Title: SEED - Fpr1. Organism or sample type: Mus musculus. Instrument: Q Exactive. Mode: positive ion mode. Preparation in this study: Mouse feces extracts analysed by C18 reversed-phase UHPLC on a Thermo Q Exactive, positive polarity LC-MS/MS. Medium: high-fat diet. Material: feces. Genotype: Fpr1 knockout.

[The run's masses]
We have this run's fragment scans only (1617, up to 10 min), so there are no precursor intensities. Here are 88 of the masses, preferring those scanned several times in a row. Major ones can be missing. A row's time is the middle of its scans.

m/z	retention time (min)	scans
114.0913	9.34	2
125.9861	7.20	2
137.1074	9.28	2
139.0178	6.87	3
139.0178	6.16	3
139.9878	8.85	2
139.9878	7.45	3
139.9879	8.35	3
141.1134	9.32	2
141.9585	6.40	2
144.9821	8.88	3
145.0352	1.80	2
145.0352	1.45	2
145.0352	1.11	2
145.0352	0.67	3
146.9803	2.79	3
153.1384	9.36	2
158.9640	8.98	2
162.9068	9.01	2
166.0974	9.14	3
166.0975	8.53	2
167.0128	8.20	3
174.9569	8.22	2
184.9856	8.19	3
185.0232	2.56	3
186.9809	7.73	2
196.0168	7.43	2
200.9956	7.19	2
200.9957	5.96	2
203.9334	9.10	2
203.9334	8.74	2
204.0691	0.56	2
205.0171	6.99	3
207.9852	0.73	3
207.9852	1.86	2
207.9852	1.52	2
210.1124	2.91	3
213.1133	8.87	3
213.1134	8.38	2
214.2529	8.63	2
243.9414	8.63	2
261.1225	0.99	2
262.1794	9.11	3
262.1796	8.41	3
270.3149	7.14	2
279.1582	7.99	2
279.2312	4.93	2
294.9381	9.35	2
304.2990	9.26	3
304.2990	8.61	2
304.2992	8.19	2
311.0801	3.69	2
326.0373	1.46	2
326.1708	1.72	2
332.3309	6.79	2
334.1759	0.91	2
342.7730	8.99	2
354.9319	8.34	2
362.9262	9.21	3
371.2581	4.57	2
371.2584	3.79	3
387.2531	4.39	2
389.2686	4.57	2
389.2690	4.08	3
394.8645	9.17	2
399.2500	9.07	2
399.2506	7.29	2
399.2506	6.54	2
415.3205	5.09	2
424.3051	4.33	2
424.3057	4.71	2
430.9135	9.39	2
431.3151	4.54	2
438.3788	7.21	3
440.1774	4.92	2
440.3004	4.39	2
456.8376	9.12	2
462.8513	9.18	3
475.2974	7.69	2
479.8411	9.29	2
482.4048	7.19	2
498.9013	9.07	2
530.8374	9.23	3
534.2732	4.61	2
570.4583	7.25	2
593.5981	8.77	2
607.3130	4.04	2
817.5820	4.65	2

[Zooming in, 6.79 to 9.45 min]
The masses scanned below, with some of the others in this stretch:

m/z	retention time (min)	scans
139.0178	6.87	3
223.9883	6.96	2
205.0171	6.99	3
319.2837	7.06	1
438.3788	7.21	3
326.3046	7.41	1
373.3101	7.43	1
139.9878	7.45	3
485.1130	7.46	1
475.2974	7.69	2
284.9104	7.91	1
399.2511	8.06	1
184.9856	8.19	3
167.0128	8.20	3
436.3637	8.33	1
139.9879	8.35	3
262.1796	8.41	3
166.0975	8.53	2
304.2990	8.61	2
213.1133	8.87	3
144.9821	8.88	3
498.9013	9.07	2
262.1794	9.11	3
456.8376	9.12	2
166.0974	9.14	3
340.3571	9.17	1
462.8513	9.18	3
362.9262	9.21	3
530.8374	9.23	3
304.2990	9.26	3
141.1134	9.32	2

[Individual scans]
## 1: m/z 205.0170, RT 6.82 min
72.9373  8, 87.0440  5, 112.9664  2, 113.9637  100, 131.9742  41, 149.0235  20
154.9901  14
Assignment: Reads as inorganic or metal-containing ion.

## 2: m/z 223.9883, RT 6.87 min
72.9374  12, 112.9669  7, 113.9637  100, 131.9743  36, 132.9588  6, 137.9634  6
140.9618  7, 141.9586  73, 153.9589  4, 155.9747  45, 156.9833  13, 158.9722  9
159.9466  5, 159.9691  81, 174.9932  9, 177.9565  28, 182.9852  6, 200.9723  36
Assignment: Reads as inorganic or metal-containing ion.

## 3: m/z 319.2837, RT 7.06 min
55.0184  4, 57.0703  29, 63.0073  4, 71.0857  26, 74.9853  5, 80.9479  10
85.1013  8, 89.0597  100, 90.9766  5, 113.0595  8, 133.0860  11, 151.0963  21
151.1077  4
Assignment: Putatively Triethylene Glycol Monododecyl Ether (C18H38O4, [M+H]+): CCCCCCCCCCCCOCCOCCOCCO Branching and double-bond position are not determined by this spectrum.
Assigned peaks:
- m/z 57.0703 C4H9+
- m/z 71.0857 C5H11+
- m/z 85.1013 C6H13+
- m/z 151.0963 C6H15O4+

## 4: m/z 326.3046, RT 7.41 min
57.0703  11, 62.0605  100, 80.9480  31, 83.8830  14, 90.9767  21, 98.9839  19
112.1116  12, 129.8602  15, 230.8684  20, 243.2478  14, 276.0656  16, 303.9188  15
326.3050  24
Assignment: Level 3: NAE 18:1 | C20H39NO2 | [M+H]+.
Assigned peaks:
- m/z 57.0703 C4H9+
- m/z 62.0605 C2H8NO+
- m/z 112.1116 C7H14N+
- m/z 326.3050 C20H40NO2+ (precursor)

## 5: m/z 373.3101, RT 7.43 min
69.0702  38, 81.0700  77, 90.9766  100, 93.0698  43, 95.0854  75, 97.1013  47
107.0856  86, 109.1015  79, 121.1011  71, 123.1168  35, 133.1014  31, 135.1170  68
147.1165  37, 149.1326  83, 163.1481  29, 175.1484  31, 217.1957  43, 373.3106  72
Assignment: Ion formula C25H41O2+; adduct and structure open.
Assigned peaks:
- m/z 69.0702 C5H9+
- m/z 81.0700 C6H9+
- m/z 93.0698 C7H9+
- m/z 95.0854 C7H11+
- m/z 97.1013 C7H13+
- m/z 107.0856 C8H11+
- m/z 109.1015 C8H13+
- m/z 121.1011 C9H13+
- m/z 123.1168 C9H15+
- m/z 133.1014 C10H13+
- m/z 135.1170 C10H15+
- m/z 147.1165 C11H15+
- m/z 149.1326 C11H17+
- m/z 163.1481 C12H19+
- m/z 175.1484 C13H19+
- m/z 217.1957 C16H25+
- m/z 373.3106 C25H41O2+ (precursor)

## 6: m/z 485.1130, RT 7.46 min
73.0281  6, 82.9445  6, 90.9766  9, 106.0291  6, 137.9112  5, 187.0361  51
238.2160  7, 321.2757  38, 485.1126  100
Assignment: Tentative composition C23H21F3N2NaO3S+. This ion alone may not settle the call.
Assigned peaks:
- m/z 73.0281 C3H5O2+
- m/z 485.1126 C23H21F3N2NaO3S+ (precursor)

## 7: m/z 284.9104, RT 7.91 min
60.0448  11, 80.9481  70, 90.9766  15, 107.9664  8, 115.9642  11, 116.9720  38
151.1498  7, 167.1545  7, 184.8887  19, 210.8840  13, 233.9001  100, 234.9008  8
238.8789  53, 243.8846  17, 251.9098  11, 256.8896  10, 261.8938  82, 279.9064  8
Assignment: Reads as inorganic or metal-containing ion.

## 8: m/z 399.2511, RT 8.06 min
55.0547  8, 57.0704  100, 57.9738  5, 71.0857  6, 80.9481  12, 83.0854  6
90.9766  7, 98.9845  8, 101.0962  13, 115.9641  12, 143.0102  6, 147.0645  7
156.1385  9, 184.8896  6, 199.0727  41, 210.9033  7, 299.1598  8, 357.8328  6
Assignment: Likely Tri(butoxyethyl)phosphate, CCCCOCCOP(=O)(OCCOCCCC)OCCOCCCC (C18H39O7P, [M+H]+). Likely class: Organic phosphoric acids and derivatives. This scan alone may not settle the call.
Structure candidates for C18H39O7P [M+H]+, most likely first:
- 0.90 Tri(butoxyethyl)phosphate, CCCCOCCOP(=O)(OCCOCCCC)OCCOCCCC
- 0.10 none of these
Assigned peaks:
- m/z 55.0547 C4H7+
- m/z 57.0704 C4H9+ (*CCCC)
- m/z 71.0857 C5H11+
- m/z 83.0854 C6H11+
- m/z 98.9845 H4O4P+
- m/z 101.0962 C6H13O+ (*CCOCCCC)
- m/z 143.0102 C2H8O5P+
- m/z 147.0645 C6H11O4+
- m/z 199.0727 C6H16O5P+

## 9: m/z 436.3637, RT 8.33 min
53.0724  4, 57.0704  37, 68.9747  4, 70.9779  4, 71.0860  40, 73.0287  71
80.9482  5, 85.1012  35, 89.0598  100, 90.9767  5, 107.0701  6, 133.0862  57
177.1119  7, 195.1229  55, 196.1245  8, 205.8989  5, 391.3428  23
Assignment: C23H50NO6+; most likely C23H46O6 as [M+NH4]+. No structure assigned. Likely class: Carboxylic acids and derivatives.
Structure candidates for C23H46O6 [M+NH4]+, most likely first:
- 0.21 CCCCCCCCCCCCCCOCCOCCOCCOCCOC=O (in silico)
- 0.79 none of these
Assigned peaks:
- m/z 57.0704 C4H9+
- m/z 71.0860 C5H11+
- m/z 73.0287 C3H5O2+
- m/z 85.1012 C6H13+
- m/z 107.0701 C4H11O3+
- m/z 195.1229 C8H19O5+
- m/z 391.3428 C22H47O5+

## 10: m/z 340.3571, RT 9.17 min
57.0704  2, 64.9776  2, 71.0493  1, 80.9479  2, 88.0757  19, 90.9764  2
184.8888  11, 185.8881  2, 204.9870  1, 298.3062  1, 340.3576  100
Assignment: C22H46NO+; most likely C22H45NO as [M+H]+. No structure assigned.
Structure candidates for C22H45NO [M+H]+, most likely first:
- 0.19 N-octadecylbutanamide, CCCCCCCCCCCCCCCCCCNC(=O)CCC
- 0.05 2-methyl-N-octadecylpropanamide, CCCCCCCCCCCCCCCCCCNC(=O)C(C)C
- 0.05 Docosanamide, CCCCCCCCCCCCCCCCCCCCCC(N)=O
- 0.71 none of these
Assigned peaks:
- m/z 57.0704 C4H9+
- m/z 71.0493 C4H7O+
- m/z 88.0757 C4H10NO+
- m/z 340.3576 C22H46NO+ (precursor)

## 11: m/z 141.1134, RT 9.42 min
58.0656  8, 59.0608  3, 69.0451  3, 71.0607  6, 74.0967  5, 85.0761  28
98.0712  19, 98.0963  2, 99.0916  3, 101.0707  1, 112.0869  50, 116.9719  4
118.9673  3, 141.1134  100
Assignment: C6H13N4+; most likely C6H12N4 as [M+H]+. No structure assigned. Likely class: Diazinanes.
Assigned peaks:
- m/z 58.0656 C3H8N+
- m/z 59.0608 C2H7N2+
- m/z 69.0451 C3H5N2+
- m/z 71.0607 C3H7N2+
- m/z 74.0967 C4H12N+
- m/z 85.0761 C4H9N2+
- m/z 98.0712 C4H8N3+
- m/z 99.0916 C5H11N2+
- m/z 112.0869 C5H10N3+
- m/z 141.1134 C6H13N4+ (precursor)

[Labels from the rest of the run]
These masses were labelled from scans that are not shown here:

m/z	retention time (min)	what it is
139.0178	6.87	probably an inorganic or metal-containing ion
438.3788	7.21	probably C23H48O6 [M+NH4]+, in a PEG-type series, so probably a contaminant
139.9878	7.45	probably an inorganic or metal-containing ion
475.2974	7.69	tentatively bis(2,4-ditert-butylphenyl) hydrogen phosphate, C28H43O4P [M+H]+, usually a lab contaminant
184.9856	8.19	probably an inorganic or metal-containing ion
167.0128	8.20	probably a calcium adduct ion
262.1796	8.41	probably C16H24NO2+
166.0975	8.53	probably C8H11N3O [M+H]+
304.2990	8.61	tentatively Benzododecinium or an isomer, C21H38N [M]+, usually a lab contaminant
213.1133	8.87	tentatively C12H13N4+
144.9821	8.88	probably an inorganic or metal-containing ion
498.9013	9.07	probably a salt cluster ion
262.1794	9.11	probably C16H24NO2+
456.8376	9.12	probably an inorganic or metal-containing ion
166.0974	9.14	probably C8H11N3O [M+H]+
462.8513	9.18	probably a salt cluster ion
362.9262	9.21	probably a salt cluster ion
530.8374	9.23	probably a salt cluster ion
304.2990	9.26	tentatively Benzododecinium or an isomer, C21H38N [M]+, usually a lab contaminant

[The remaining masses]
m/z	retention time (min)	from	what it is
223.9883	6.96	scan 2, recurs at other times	probably an inorganic or metal-containing ion (perhaps background, or a peak's tail)
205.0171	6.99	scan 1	probably an inorganic or metal-containing ion
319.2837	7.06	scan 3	putatively Triethylene Glycol Monododecyl Ether or an isomer, C18H38O4 [M+H]+, usually a lab contaminant
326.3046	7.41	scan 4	NAE 18:1, C20H39NO2 [M+H]+
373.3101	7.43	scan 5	C25H41O2+
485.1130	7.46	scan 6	tentatively C23H21F3N2NaO3S+
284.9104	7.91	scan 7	probably an inorganic or metal-containing ion
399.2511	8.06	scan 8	likely Tri(butoxyethyl)phosphate, C18H39O7P [M+H]+, usually a lab contaminant
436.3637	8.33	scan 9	probably C23H46O6 [M+NH4]+
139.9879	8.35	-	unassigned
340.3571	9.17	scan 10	probably C22H45NO [M+H]+
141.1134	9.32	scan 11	probably C6H12N4 [M+H]+